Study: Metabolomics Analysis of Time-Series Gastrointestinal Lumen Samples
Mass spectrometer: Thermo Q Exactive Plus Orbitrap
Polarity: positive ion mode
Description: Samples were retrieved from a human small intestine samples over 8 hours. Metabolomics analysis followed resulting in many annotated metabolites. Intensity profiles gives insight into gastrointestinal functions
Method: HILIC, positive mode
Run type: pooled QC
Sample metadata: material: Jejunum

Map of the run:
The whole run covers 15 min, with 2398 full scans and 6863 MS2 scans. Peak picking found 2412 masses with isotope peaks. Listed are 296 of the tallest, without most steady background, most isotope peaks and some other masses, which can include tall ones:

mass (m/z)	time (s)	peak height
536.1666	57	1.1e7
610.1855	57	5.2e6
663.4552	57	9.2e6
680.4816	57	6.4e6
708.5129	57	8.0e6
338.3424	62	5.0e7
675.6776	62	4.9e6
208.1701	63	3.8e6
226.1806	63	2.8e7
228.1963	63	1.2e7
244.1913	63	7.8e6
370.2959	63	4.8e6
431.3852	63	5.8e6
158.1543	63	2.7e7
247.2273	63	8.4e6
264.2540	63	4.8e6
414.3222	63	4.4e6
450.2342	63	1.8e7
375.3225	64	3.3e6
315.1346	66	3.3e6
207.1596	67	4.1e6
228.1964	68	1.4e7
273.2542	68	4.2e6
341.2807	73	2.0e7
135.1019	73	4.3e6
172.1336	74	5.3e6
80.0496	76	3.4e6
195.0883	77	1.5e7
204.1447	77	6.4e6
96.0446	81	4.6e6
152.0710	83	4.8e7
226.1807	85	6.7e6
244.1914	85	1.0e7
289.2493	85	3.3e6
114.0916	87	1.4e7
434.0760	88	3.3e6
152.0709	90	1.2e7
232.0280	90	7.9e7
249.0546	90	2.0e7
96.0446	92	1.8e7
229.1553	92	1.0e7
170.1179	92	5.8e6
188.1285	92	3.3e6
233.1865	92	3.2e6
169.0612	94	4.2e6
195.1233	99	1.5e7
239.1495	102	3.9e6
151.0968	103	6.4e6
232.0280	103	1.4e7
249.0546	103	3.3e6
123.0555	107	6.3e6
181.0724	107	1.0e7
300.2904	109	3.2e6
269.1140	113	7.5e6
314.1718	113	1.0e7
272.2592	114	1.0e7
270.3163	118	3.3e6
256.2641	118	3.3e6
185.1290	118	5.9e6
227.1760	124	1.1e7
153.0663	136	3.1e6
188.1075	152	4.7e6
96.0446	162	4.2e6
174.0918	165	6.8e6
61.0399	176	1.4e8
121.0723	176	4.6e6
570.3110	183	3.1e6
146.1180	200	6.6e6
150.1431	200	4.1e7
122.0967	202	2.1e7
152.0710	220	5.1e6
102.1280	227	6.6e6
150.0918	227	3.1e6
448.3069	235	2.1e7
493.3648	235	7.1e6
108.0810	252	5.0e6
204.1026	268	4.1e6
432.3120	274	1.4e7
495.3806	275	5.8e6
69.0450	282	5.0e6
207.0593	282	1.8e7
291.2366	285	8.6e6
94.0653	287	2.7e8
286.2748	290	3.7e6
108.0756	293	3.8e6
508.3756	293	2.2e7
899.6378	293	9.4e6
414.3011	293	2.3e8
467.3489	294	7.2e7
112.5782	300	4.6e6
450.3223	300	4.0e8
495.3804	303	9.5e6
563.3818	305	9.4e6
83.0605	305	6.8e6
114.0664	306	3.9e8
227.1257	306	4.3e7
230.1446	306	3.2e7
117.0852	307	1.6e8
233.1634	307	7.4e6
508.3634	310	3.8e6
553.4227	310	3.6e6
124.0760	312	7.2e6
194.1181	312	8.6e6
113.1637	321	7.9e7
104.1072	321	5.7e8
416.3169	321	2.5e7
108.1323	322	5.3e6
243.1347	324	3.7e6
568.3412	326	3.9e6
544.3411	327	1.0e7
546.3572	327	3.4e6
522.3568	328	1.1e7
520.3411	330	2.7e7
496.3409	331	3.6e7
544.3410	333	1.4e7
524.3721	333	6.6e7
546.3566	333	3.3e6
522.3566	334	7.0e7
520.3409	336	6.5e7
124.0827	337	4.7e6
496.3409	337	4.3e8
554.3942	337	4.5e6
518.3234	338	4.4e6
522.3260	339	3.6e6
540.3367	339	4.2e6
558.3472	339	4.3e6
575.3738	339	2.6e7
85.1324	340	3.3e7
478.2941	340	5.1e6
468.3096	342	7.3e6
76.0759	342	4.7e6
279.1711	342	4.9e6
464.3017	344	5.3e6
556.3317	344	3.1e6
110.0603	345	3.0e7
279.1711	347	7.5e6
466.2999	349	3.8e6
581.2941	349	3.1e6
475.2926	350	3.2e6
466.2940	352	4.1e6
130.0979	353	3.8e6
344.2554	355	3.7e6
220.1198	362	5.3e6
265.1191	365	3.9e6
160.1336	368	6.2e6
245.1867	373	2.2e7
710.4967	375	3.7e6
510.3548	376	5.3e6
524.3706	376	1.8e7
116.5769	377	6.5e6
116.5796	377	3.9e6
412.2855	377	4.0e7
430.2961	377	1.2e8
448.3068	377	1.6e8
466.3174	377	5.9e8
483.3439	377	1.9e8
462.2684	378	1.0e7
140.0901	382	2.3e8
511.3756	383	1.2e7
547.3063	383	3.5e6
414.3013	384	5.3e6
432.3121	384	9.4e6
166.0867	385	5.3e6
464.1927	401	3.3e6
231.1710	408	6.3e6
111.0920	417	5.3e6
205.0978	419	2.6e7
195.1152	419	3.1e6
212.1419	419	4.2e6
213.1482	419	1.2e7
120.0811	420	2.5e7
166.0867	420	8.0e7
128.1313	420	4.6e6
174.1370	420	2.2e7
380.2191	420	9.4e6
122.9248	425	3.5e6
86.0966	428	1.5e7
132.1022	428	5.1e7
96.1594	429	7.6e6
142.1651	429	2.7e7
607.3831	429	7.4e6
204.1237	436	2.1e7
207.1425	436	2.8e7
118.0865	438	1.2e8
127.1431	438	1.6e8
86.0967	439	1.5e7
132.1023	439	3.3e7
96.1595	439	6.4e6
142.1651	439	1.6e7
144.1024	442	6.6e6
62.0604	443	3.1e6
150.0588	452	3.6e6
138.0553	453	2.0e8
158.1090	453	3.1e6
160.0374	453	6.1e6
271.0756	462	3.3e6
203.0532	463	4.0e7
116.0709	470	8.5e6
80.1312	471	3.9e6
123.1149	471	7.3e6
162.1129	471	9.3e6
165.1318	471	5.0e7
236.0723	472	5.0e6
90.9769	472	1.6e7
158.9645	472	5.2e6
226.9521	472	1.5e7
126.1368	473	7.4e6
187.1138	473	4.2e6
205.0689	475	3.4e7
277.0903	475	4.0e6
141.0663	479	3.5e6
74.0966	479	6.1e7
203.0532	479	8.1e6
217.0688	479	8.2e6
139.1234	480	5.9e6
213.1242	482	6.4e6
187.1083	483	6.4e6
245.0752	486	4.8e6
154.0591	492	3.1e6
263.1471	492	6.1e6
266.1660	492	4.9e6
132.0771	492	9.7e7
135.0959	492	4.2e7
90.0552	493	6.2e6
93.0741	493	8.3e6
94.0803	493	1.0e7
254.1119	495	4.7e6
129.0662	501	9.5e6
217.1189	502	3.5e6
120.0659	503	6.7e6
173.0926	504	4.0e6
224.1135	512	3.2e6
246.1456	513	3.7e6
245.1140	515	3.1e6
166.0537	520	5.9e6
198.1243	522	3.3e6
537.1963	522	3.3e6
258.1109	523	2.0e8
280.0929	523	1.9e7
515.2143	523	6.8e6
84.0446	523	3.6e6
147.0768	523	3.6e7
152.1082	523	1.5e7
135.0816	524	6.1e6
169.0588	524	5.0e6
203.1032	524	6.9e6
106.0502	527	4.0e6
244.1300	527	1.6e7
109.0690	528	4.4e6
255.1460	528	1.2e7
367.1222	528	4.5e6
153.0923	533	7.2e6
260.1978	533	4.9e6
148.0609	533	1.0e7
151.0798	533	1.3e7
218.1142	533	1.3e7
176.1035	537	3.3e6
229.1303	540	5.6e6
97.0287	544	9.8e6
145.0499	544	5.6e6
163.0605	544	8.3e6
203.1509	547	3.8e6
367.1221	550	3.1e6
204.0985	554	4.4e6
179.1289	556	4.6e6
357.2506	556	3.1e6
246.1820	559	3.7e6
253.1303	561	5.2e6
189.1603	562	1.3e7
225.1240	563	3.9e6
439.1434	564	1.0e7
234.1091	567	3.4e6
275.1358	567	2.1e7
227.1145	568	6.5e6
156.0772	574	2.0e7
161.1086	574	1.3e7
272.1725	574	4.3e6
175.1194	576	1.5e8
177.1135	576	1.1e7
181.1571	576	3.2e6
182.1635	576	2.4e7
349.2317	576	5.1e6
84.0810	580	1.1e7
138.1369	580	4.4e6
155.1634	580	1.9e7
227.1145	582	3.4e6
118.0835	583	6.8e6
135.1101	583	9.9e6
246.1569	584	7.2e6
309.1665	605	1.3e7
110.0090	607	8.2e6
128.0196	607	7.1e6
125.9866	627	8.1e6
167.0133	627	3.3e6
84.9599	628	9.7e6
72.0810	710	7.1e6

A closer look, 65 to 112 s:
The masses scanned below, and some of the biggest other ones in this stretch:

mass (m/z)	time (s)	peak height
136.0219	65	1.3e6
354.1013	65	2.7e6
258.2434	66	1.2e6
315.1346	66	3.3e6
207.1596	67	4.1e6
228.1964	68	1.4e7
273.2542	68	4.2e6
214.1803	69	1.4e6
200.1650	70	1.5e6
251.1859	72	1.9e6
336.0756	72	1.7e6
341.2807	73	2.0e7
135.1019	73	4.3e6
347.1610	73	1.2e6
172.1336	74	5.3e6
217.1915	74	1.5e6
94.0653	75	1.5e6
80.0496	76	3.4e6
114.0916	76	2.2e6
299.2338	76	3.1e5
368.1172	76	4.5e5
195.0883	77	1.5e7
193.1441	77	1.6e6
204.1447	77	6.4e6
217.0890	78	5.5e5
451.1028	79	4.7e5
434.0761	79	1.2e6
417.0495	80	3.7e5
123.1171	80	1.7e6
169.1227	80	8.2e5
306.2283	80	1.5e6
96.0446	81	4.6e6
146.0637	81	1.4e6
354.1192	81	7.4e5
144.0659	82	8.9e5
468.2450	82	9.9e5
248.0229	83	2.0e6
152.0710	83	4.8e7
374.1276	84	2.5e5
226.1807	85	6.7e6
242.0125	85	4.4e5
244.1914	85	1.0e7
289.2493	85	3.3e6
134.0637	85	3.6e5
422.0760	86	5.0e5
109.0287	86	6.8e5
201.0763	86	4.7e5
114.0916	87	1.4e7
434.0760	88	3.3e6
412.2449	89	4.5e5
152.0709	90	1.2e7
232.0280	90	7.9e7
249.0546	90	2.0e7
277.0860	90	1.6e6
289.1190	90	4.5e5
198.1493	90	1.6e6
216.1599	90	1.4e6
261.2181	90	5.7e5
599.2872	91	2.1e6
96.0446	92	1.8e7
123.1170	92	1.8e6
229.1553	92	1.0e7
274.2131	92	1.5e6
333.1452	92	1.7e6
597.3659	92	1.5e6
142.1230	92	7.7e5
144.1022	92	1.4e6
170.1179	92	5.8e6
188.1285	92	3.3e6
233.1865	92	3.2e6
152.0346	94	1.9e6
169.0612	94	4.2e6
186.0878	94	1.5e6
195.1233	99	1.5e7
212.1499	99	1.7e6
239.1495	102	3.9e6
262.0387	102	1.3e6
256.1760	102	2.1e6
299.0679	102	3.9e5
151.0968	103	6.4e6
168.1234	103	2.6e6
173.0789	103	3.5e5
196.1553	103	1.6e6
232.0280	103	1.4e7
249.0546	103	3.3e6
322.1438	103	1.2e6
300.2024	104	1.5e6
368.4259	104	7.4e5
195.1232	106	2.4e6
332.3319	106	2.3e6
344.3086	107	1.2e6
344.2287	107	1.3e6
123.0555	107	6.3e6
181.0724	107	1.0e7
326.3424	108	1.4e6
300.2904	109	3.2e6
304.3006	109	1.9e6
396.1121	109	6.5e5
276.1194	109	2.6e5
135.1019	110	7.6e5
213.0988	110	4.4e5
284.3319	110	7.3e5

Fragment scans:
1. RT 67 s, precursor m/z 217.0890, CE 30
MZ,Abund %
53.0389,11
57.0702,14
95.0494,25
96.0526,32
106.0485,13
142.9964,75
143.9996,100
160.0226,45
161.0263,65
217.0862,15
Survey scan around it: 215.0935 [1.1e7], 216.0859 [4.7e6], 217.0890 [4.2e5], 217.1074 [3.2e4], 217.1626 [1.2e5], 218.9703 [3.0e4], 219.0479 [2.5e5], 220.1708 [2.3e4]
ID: Probably not a sample metabolite as such: magnesium adduct ion, MgC4H16N3O4Na+. Confidence 0.55.

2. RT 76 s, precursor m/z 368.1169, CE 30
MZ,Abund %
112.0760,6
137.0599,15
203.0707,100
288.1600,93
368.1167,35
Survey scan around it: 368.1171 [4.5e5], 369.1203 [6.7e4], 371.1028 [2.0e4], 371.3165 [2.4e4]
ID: C17H22NO6S+; most likely C17H21NO6S as [M+H]+. No structure assigned. Confidence 0.99.
Peak assignments:
- 112.0760 C6H10NO+
- 137.0599 C8H9O2+
- 203.0707 C12H11O3+ (C5H11NO3S lost)
- 288.1600 C17H22NO3+ (SO3 lost)
- 368.1167 C17H22NO6S+ precursor
Candidates for C17H21NO6S [M+H]+, with the chance of each:
- COc1cc(C=CC=CC(=O)N2CCCCC2)ccc1OS(=O)(=O)O (in silico) 0.21
- none of these 0.79

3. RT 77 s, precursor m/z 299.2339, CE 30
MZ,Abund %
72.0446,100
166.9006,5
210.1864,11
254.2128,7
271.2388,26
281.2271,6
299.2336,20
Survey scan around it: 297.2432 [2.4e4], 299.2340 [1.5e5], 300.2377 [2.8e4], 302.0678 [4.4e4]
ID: Ion formula probably C16H31N2O3+. Confidence 0.77.
Peak assignments:
- 72.0446 C3H6NO+
- 210.1864 C13H24NO+ (C3H7NO2 lost)
- 254.2128 C15H28NO2+ (CH3NO lost)
- 271.2388 C15H31N2O2+ (CO lost)
- 299.2336 C16H31N2O3+ precursor

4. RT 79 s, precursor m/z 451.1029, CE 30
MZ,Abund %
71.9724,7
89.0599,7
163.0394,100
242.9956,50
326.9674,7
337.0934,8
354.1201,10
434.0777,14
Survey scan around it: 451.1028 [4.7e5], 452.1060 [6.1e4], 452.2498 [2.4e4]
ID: The ion is C16H23N2O11S+. Another ion of the same compound would help confirm this. Confidence 0.93.
Peak assignments:
- 89.0599 C4H9O2+
- 163.0394 C9H7O3+
- 242.9956 C9H7O6S+
- 354.1201 C16H20NO8+ (H3NO3S lost)

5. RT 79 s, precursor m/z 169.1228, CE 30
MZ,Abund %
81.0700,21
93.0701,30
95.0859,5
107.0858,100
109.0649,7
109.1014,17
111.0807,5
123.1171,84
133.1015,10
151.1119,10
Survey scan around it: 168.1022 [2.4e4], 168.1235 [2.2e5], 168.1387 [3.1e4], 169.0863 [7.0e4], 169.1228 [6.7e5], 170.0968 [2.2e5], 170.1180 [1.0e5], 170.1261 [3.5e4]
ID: The ion is C10H17O2+. Confidence 1.00.
Peak assignments:
- 81.0700 C6H9+ (C4H8O2 lost)
- 93.0701 C7H9+ (C3H8O2 lost)
- 95.0859 C7H11+ (C3H6O2 lost)
- 107.0858 C8H11+ (C2H6O2 lost)
- 109.0649 C7H9O+ (C3H8O lost)
- 109.1014 C8H13+ (C2H4O2 lost)
- 111.0807 C7H11O+ (C3H6O lost)
- 123.1171 C9H15+ (CH2O2 lost)
- 133.1015 C10H13+ (2 H2O lost)
- 151.1119 C10H15O+ (H2O lost)

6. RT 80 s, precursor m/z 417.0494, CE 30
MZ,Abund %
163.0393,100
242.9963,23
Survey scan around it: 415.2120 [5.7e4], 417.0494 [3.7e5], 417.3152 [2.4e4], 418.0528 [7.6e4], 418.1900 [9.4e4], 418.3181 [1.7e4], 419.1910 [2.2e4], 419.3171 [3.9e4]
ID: The ion is C16H17O11S+. Confidence 0.97.
Peak assignments:
- 163.0393 C9H7O3+
- 242.9963 C9H7O6S+ (C7H10O5 lost)

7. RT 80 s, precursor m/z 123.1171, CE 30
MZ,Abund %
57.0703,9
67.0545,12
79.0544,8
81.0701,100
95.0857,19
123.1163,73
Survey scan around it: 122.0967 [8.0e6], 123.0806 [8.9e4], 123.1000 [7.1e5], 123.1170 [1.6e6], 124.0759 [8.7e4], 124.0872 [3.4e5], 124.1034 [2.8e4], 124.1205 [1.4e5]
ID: The ion is C9H15+. Confidence 1.00.
Peak assignments:
- 57.0703 C4H9+ (C5H6 lost)
- 67.0545 C5H7+ (C4H8 lost)
- 79.0544 C6H7+ (C3H8 lost)
- 81.0701 C6H9+ (C3H6 lost)
- 95.0857 C7H11+ (C2H4 lost)
- 123.1163 C9H15+ precursor

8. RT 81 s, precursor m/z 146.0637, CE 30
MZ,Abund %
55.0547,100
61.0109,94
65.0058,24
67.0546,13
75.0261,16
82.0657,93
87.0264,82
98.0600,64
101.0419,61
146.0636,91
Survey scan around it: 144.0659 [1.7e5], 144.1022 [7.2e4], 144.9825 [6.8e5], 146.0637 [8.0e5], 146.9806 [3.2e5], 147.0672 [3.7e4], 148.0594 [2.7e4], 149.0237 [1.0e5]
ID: The ion is C6H12NOS+. Confidence 1.00. Class: Sulfoxides.
Peak assignments:
- 55.0547 C4H7+ (C2H5NOS lost)
- 61.0109 C2H5S+ (C4H7NO lost)
- 65.0058 CH5OS+ (C5H7N lost)
- 67.0546 C5H7+ (CH5NOS lost)
- 75.0261 C3H7S+ (C3H5NO lost)
- 82.0657 C5H8N+ (CH4OS lost)
- 87.0264 C4H7S+ (C2H5NO lost)
- 98.0600 C5H8NO+ (CH4S lost)
- 101.0419 C5H9S+ (CH3NO lost)
- 146.0636 C6H12NOS+ precursor

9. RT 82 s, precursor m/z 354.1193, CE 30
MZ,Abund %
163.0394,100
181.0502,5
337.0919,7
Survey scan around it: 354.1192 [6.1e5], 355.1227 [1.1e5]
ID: C16H20NO8+; most likely C16H16O8 as [M+NH4]+. No structure assigned. Confidence 0.98. Class: Cinnamic acids and derivatives.
Peak assignments:
- 163.0394 C9H7O3+ (C7H13NO5 lost)
- 181.0502 C9H9O4+ (C7H11NO4 lost)
- 337.0919 C16H17O8+ (NH3 lost)

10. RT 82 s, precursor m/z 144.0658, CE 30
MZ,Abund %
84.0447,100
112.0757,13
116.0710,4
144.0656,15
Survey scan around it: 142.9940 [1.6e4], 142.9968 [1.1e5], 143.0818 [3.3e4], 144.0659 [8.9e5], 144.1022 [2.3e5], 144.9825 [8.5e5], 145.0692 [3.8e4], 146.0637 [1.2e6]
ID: The ion is C6H10NO3+. Confidence 0.99.
Peak assignments:
- 84.0447 C4H6NO+ (C2H4O2 lost)
- 116.0710 C5H10NO2+ (CO lost)
- 144.0656 C6H10NO3+ precursor
Candidates, with the chance of each:
- Methyl L-pyroglutamate, COC(=O)C1CCC(O)=N1 as [M+H]+ 0.45
- methyl glutamate, COC(=O)C(N)CCC(=O)O as [M+H-H2O]+ 0.06
- none of these 0.49

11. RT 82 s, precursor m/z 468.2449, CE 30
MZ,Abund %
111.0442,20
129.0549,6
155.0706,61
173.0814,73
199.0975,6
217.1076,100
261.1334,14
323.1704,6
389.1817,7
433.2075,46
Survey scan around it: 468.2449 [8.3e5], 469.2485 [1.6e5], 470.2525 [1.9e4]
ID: C20H38NO11+; most likely C20H34O11 as [M+NH4]+. No structure assigned. Confidence 0.97.
Peak assignments:
- 111.0442 C6H7O2+
- 129.0549 C6H9O3+
- 155.0706 C8H11O3+
- 173.0814 C8H13O4+
- 199.0975 C10H15O4+
- 217.1076 C10H17O5+
- 261.1334 C12H21O6+
- 323.1704 C14H27O8+ (C6H11NO3 lost)
- 389.1817 C18H29O9+
- 433.2075 C20H33O10+ (H2O + NH3 lost)
Candidates for C20H34O11 [M+NH4]+, with the chance of each:
- O=C(O)CCCCC(=O)OCCOCCOCCOCCOC(=O)CCCCC(=O)O 0.07
- O=C(CCCCC(=O)OCCOCCOC(=O)CCCCC(=O)OCCO)OCCO (in silico) 0.05
- none of these 0.88

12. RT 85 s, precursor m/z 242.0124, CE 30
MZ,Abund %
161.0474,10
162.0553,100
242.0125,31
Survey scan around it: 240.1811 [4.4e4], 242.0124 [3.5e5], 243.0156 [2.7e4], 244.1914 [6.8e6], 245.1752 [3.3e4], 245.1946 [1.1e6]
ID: C9H8NO5S+; most likely C9H7NO5S as [M+H]+. No structure assigned. Confidence 0.99.
Peak assignments:
- 162.0553 C9H8NO2+ (SO3 lost)
- 242.0125 C9H8NO5S+ precursor
Candidates for C9H7NO5S [M+H]+, with the chance of each:
- (8-hydroxyquinolin-5-yl) hydrogen sulfate, O=S(=O)(O)Oc1ccc(O)c2ncccc12 0.12
- none of these 0.88

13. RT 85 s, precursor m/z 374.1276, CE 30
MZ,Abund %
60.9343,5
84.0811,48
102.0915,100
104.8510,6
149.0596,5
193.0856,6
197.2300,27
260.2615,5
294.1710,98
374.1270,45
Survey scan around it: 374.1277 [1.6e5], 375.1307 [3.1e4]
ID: C16H24NO7S+; most likely C16H23NO7S as [M+H]+. No structure assigned. Confidence 0.92.
Peak assignments:
- 84.0811 C5H10N+
- 102.0915 C5H12NO+
- 149.0596 C9H9O2+
- 193.0856 C11H13O3+ (C5H11NO4S lost)
- 294.1710 C16H24NO4+ (SO3 lost)
- 374.1270 C16H24NO7S+ precursor
Candidates for C16H23NO7S [M+H]+, with the chance of each:
- O=C(CCCCc1ccc(O)c(OS(=O)(=O)O)c1)N1CCC(O)CC1 0.46
- O=C(CCCCc1ccc(O)c(OS(=O)(=O)O)c1)N1CCCC(O)C1 (in silico) 0.03
- none of these 0.51

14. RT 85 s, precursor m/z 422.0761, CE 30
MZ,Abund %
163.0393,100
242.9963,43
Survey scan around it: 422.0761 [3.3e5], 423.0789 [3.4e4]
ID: C15H20NO11S+; most likely C15H16O11S as [M+NH4]+. No structure assigned. Confidence 0.96.
Peak assignments:
- 163.0393 C9H7O3+
- 242.9963 C9H7O6S+ (C6H13NO5 lost)

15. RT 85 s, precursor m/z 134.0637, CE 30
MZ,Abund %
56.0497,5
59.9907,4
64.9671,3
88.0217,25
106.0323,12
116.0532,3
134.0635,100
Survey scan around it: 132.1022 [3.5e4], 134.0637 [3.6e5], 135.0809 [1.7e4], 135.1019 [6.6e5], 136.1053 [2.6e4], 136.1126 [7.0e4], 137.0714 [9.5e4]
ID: C5H12NOS+; most likely C5H11NOS as [M+H]+. No structure assigned. Confidence 0.97.
Peak assignments:
- 56.0497 C3H6N+ (C2H6OS lost)
- 59.9907 CH2NS+ (C4H10O lost)
- 88.0217 C3H6NS+ (C2H6O lost)
- 106.0323 C3H8NOS+ (C2H4 lost)
- 116.0532 C5H10NS+ (H2O lost)
- 134.0635 C5H12NOS+ precursor

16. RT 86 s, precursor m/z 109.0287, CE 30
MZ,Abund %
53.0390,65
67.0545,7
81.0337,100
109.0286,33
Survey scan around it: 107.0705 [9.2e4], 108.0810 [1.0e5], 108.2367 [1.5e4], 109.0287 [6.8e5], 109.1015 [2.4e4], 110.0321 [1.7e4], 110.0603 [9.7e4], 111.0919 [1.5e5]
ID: The ion is C6H5O2+. Confidence 1.00.
Peak assignments:
- 53.0390 C4H5+ (C2O2 lost)
- 81.0337 C5H5O+ (CO lost)
- 109.0286 C6H5O2+ precursor
Candidates, with the chance of each:
- 5-Hydroxymethyl-2-furancarboxaldehyde, O=Cc1ccc(CO)o1 as [M+H-H2O]+ 0.06
- Pyrogallol, Oc1cccc(O)c1O as [M+H-H2O]+ 0.05
- 1,4-benzoquinone, O=C1C=CC(=O)C=C1 as [M+H]+ 0.05
- Hydroxyquinol, Oc1ccc(O)c(O)c1 as [M+H-H2O]+ 0.03
- none of these 0.81

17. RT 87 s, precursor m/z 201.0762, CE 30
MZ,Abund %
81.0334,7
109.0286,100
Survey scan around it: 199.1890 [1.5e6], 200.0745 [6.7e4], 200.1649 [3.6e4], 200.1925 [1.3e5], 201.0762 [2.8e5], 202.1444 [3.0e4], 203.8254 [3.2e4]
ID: The ion is C9H13O5+. Confidence 0.99.
Peak assignments:
- 81.0334 C5H5O+ (C4H8O4 lost)
- 109.0286 C6H5O2+ (C3H8O3 lost)
Candidates for C9H12O5 [M+H]+, with the chance of each:
- dimethyl (1R,2R)-4-oxocyclopentane-1,2-dicarboxylate, COC(=O)C1CC(=O)CC1C(=O)OC 0.07
- [(2S,6R)-2-methoxy-5-oxo-2H-pyran-6-yl]methyl acetate, COC1C=CC(=O)C(COC(C)=O)O1 0.05
- none of these 0.88

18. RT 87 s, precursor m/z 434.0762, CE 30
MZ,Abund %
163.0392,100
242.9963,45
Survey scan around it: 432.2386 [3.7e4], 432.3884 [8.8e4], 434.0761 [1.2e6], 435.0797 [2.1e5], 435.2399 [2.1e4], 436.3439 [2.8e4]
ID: C16H20NO11S+; most likely C16H16O11S as [M+NH4]+. No structure assigned. Confidence 0.95. Class: Cinnamic acids and derivatives.
Peak assignments:
- 163.0392 C9H7O3+
- 242.9963 C9H7O6S+ (C7H13NO5 lost)

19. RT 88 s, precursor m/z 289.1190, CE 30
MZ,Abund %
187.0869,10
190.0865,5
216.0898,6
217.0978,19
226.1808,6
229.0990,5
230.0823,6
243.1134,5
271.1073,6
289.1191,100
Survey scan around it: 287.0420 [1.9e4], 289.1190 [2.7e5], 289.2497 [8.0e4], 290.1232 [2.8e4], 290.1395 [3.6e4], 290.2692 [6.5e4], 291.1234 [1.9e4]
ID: The ion is C15H17N2O4+. Confidence 1.00.
Peak assignments:
- 187.0869 C11H11N2O+ (C4H6O3 lost)
- 190.0865 C11H12NO2+ (C4H5NO2 lost)
- 216.0898 C12H12N2O2+•
- 217.0978 C12H13N2O2+ (C3H4O2 lost)
- 230.0823 C13H12NO3+ (C2H5NO lost)
- 243.1134 C14H15N2O2+ (CH2O2 lost)
- 289.1191 C15H17N2O4+ precursor

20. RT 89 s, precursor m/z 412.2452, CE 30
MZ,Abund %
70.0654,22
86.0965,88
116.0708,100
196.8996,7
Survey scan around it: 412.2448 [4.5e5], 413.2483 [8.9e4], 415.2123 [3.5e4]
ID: C20H34N3O6+; most likely C20H33N3O6 as [M+H]+. No structure assigned. Confidence 0.98. Class: Carboxylic acids and derivatives.
Peak assignments:
- 70.0654 C4H8N+
- 86.0965 C5H12N+
- 116.0708 C5H10NO2+

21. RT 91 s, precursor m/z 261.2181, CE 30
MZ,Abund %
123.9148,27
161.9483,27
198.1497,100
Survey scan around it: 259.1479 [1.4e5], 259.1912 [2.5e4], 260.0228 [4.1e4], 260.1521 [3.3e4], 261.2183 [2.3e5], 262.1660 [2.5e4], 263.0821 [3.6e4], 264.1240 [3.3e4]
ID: The ion is C13H29N2O3+. Another ion of the same compound would help confirm this. Confidence 0.96.
Peak assignments:
- 198.1497 C11H20NO2+

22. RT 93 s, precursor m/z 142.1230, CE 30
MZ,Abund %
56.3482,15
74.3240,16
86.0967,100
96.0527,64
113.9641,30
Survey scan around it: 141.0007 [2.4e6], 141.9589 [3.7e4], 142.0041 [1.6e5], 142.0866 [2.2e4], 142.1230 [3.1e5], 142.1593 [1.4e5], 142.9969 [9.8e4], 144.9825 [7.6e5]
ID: The ion is C8H16NO+. Possibly formed in the source. Some main peaks are unassigned, so the spectrum may be mixed. The spectrum may be mixed.

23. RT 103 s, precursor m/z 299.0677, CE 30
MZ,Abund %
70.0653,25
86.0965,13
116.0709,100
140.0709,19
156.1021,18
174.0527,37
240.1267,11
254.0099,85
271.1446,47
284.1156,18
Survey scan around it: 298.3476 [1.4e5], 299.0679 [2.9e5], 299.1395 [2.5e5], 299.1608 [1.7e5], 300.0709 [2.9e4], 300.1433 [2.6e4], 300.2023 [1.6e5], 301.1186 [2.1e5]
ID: Mass differences fit C2H7N to 254.0099. By mass alone: 116.0709 C5H10NO2+, 86.0965 C5H12N+, 70.0653 C4H8N+. The spectrum may be mixed.

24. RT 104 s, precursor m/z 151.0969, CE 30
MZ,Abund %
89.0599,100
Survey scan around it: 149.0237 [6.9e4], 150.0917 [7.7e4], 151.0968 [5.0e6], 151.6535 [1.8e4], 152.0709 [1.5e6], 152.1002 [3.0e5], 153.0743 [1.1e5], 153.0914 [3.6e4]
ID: [M+H]+ of C6H14O4, probably Triethylene glycol, OCCOCCOCCO. Confidence 0.81. Class: Organooxygen compounds.
Peak assignments:
- 89.0599 C4H9O2+ from *CCOCCO
Candidates for C6H14O4 [M+H]+, with the chance of each:
- Triethylene glycol, OCCOCCOCCO 0.81
- none of these 0.19

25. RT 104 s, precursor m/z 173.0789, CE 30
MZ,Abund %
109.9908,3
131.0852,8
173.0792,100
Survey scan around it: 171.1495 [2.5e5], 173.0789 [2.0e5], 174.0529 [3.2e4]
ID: Appears at about the same time as scan 24, and together they fit one molecule, C6H14O4, as [M+H]+ there and [M+Na]+ here. So this ion is probably C6H14NaO4+.

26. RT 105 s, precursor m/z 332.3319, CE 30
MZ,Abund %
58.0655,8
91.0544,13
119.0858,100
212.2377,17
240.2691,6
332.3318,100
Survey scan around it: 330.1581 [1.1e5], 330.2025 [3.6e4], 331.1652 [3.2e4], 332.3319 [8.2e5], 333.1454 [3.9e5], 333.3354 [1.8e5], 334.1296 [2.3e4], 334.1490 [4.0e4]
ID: Likely dodecyl-[(4-ethylphenyl)methyl]-dimethylazanium, CCCCCCCCCCCC[N+](C)(C)Cc1ccc(CC)cc1 or a close isomer (C23H42N, [M]+). Confidence 0.72. Class: Benzene and substituted derivatives.
Peak assignments:
- 58.0655 C3H8N+
- 91.0544 C7H7+
- 119.0858 C9H11+
- 212.2377 C14H30N+ (C9H12 lost)
- 240.2691 C16H34N+ (C7H8 lost)
- 332.3318 C23H42N+ precursor

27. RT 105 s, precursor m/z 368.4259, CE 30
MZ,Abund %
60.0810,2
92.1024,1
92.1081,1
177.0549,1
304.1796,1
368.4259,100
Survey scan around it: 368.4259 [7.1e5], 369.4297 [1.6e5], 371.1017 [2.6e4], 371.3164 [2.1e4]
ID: C25H54N+; most likely C25H54N as [M]+. No structure assigned.

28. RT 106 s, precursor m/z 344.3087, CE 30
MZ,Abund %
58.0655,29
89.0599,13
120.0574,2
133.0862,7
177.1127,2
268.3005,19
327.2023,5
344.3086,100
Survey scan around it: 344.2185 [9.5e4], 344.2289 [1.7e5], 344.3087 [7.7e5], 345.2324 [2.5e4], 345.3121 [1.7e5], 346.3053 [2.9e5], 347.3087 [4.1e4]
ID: By mass alone: 133.0862 C6H13O3+, 89.0599 C4H9O2+, 58.0655 C3H8N+.

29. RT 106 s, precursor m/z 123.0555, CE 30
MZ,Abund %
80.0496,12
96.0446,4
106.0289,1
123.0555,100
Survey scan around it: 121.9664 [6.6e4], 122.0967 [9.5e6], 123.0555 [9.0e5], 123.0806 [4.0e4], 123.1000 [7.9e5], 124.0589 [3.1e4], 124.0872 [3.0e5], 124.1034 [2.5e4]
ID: [M+H]+ of C6H6N2O, probably Nicotinamide, NC(=O)c1cccnc1. Confidence 0.88. Class: Pyridines and derivatives. The spectrum may be mixed.
Peak assignments:
- 80.0496 C5H6N+ (HNCO lost)
- 96.0446 C5H6NO+ (HCN lost)
- 106.0289 C6H4NO+ (NH3 lost)
- 123.0555 C6H7N2O+ precursor
Candidates for C6H6N2O [M+H]+, with the chance of each:
- Nicotinamide, NC(=O)c1cccnc1 0.88
- none of these 0.12

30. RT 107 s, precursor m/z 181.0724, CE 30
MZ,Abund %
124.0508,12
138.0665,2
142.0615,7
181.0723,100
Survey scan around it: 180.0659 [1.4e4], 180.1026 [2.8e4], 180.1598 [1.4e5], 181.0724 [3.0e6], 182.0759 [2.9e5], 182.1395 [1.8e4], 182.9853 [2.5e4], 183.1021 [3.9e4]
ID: [M+H]+ of C7H8N4O2, probably Theophylline, Cn1c(=O)c2[nH]cnc2n(C)c1=O. Confidence 0.75.
Peak assignments:
- 124.0508 C5H6N3O+ (C2H3NO lost)
- 138.0665 C6H8N3O+ (HNCO lost)
- 142.0615 C5H8N3O2+ (C2HN lost)
- 181.0723 C7H9N4O2+ precursor
Candidates for C7H8N4O2 [M+H]+, with the chance of each:
- Theophylline, Cn1c(=O)c2[nH]cnc2n(C)c1=O 0.75
- Paraxanthine, Cn1c(O)nc2ncn(C)c2c1=O 0.09
- 1,9-dimethyl-3H-purine-2,6-dione, Cn1c(=O)[nH]c2c(ncn2C)c1=O 0.04
- none of these 0.12

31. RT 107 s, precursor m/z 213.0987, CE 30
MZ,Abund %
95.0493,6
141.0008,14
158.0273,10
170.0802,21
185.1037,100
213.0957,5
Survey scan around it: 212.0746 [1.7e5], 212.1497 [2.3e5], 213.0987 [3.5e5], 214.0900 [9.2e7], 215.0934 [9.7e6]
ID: Mass differences fit CO to 185.1037. By mass alone: 95.0493 C6H7O+.

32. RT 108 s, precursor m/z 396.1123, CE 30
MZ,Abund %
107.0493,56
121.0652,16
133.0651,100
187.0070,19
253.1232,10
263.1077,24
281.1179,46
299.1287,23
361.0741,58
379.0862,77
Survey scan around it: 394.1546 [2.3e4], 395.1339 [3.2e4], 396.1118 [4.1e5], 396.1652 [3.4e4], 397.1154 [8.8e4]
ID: Tentatively Enterolactone 3''-sulfate, O=C1OCC(Cc2cccc(OS(=O)(=O)O)c2)C1Cc1cccc(O)c1 or a related isomer (C18H18O7S, [M+NH4]+). Confidence 0.53. Class: Furanoid lignans.
Peak assignments:
- 107.0493 C7H7O+
- 121.0652 C8H9O+
- 133.0651 C9H9O+
- 187.0070 C7H7O4S+
- 253.1232 C17H17O2+ (CH5NO5S lost)
- 299.1287 C18H19O4+ (H3NO3S lost)
- 361.0741 C18H17O6S+ (H2O + NH3 lost)
- 379.0862 C18H19O7S+ (NH3 lost)

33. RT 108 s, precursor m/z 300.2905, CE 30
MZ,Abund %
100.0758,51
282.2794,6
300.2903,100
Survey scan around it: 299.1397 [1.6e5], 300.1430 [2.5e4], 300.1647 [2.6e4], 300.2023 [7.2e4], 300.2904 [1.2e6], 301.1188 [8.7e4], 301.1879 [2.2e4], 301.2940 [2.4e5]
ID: Likely the lipid SPB 18:1;O2 (C18H37NO2, [M+H]+). Confidence 0.86.
Peak assignments:
- 100.0758 C5H10NO+
- 282.2794 C18H36NO+ (H2O lost)
- 300.2903 C18H38NO2+ precursor

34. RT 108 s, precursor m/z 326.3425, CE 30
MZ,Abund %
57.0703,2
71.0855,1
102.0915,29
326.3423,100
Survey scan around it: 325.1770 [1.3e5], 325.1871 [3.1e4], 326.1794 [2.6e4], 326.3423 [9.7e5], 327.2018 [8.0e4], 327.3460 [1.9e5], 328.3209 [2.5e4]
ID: Tentatively 4-hexadecyl-4-methylmorpholin-4-ium, CCCCCCCCCCCCCCCC[N+]1(C)CCOCC1 or a related isomer (C21H44NO, [M]+). Confidence 0.65.
Peak assignments:
- 57.0703 C4H9+
- 71.0855 C5H11+
- 102.0915 C5H12NO+
- 326.3423 C21H44NO+ precursor

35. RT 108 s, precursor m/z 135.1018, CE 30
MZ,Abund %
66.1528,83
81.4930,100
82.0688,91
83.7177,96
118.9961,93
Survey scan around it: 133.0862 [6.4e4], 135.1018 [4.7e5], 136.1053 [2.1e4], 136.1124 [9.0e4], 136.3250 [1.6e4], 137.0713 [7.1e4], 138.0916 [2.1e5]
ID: The ion is C6H15O3+. A better scan would help confirm this. Some main peaks are unassigned, so the spectrum may be mixed.

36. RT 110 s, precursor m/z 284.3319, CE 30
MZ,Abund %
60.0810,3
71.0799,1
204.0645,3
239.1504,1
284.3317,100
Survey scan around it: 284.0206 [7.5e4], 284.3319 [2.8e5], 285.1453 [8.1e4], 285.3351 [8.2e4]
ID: Likely cetrimonium, CCCCCCCCCCCCCCCC[N+](C)(C)C or a close isomer (C19H42N, [M]+).

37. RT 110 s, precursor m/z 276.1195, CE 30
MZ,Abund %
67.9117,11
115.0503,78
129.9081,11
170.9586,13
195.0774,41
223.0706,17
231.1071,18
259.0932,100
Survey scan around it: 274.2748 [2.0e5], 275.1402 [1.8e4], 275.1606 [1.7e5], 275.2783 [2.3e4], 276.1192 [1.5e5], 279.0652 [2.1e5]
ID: Mass differences fit NH3 to 259.0932. By mass alone: 115.0503 C4H7N2O2+.

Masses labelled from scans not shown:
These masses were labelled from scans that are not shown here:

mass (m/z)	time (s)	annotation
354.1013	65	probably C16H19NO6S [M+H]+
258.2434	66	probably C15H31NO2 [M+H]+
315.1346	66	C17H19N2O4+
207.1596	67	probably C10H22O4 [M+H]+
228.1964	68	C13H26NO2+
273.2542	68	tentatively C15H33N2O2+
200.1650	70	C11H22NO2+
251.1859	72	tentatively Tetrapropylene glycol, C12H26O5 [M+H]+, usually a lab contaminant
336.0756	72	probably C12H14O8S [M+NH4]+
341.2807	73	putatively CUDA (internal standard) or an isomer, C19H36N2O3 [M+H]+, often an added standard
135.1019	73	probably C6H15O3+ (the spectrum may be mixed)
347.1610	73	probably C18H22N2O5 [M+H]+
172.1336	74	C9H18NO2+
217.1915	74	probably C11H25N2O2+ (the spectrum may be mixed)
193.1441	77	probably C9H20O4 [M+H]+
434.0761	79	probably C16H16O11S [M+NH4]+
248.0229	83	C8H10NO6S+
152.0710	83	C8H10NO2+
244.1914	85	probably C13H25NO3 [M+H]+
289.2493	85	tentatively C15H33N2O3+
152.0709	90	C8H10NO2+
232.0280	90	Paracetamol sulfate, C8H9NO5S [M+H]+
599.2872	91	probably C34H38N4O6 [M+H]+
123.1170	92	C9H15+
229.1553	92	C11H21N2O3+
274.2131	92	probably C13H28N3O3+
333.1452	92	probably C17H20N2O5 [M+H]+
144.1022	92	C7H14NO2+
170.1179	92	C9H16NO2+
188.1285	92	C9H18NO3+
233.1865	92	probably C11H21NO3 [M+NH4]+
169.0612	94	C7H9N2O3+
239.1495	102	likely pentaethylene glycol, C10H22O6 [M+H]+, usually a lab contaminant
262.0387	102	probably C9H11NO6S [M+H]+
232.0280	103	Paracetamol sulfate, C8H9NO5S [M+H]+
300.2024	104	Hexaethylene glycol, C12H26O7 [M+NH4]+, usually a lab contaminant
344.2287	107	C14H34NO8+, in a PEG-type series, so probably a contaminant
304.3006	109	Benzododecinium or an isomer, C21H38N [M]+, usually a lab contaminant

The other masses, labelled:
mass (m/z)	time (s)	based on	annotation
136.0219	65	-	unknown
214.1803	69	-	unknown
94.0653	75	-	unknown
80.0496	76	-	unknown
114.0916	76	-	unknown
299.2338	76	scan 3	tentatively C16H31N2O3+
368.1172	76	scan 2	probably C17H21NO6S [M+H]+
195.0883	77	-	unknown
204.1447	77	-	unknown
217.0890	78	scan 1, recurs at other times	probably a magnesium adduct ion (perhaps background, or a peak's tail)
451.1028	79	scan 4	probably C16H23N2O11S+
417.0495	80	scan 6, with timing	probably [M+H]+ of the molecule that gives 434.0761 (C16H16O11S)
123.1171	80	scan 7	C9H15+
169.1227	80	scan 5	C10H17O2+
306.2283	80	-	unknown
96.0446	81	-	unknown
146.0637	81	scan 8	C6H12NOS+
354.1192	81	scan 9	probably C16H16O8 [M+NH4]+
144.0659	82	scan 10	C6H10NO3+
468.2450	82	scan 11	probably C20H34O11 [M+NH4]+
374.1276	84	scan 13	probably C16H23NO7S [M+H]+
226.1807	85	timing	probably [M+H-H2O]+ of the molecule that gives 244.1914 (C13H25NO3)
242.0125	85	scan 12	probably C9H7NO5S [M+H]+
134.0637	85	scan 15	probably C5H11NOS [M+H]+
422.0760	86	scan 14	probably C15H16O11S [M+NH4]+
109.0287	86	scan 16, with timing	C6H5O2+, probably an in-source fragment of the molecule that gives 201.0763 (C9H13O5+)
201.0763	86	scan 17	C9H13O5+
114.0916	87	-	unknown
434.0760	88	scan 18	probably C16H16O11S [M+NH4]+
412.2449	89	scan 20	probably C20H33N3O6 [M+H]+
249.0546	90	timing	probably [M+NH4]+ of the molecule that gives 232.0280 (Paracetamol sulfate)
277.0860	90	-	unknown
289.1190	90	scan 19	C15H17N2O4+
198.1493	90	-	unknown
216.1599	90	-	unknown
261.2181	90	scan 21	probably C13H29N2O3+
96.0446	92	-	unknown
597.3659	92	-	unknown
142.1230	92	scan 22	probably C8H16NO+ (the spectrum may be mixed)
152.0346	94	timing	probably [M+H-NH3]+ of the molecule that gives 169.0612 (C7H8N2O3)
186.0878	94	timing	probably [M+NH4]+ of the molecule that gives 169.0612 (C7H8N2O3)
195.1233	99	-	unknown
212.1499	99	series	likely a PEG-type polymer or detergent, in a series with steps of C2H4O
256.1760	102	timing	probably [M+NH4]+ of the molecule that gives 239.1495 (likely pentaethylene glycol), usually a lab contaminant
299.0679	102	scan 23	unknown
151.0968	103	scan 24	likely Triethylene glycol, C6H14O4 [M+H]+, usually a lab contaminant
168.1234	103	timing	probably [M+NH4]+ of the molecule that gives 151.0968 (likely Triethylene glycol), usually a lab contaminant
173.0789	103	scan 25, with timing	probably [M+Na]+ of the molecule that gives 151.0968 (likely Triethylene glycol), usually a lab contaminant
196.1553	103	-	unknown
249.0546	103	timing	probably [M+NH4]+ of the molecule that gives 232.0280 (Paracetamol sulfate)
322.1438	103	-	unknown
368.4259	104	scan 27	probably C25H54N [M]+
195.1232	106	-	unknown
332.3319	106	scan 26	likely dodecyl-[(4-ethylphenyl)methyl]-dimethylazanium or an isomer, C23H42N [M]+, usually a lab contaminant
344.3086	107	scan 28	unknown
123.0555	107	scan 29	likely Nicotinamide, C6H6N2O [M+H]+ (the spectrum may be mixed)
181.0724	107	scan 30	likely Theophylline, C7H8N4O2 [M+H]+
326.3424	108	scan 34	tentatively 4-hexadecyl-4-methylmorpholin-4-ium or an isomer, C21H44NO [M]+, usually a lab contaminant
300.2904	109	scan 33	likely SPB 18:1;O2, C18H37NO2 [M+H]+
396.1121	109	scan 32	tentatively Enterolactone 3''-sulfate or an isomer, C18H18O7S [M+NH4]+
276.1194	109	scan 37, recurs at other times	unknown (perhaps background, or a peak's tail)
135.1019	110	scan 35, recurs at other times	probably C6H15O3+ (the spectrum may be mixed) (perhaps background, or a peak's tail)
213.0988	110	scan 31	unknown
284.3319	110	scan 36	likely cetrimonium or an isomer, C19H42N [M]+, usually a lab contaminant

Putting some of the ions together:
- At 79 s, 2 masses probably come from one molecule, C16H16O11S: 434.0761 [M+NH4]+ and 417.0495 [M+H]+.
- At 85 s, 2 masses probably come from one molecule, C13H25NO3: 244.1914 [M+H]+ and 226.1807 [M+H-H2O]+.
- At 90 s, 2 masses probably come from one molecule, Paracetamol sulfate (C8H9NO5S): 232.0280 [M+H]+ and 249.0546 [M+NH4]+.
- At 94 s, 3 masses probably come from one molecule, C7H8N2O3: 169.0612 [M+H]+, 186.0878 [M+NH4]+ and 152.0346 [M+H-NH3]+.
- At 102 s, 2 masses probably come from one molecule, likely pentaethylene glycol (C10H22O6), usually a lab contaminant: 239.1495 [M+H]+ and 256.1760 [M+NH4]+.
- At 103 s, 3 masses probably come from one molecule, likely Triethylene glycol (C6H14O4), usually a lab contaminant: 151.0968 [M+H]+, 173.0789 [M+Na]+ and 168.1234 [M+NH4]+.
- At 103 s, 2 masses probably come from one molecule, Paracetamol sulfate (C8H9NO5S): 232.0280 [M+H]+ and 249.0546 [M+NH4]+.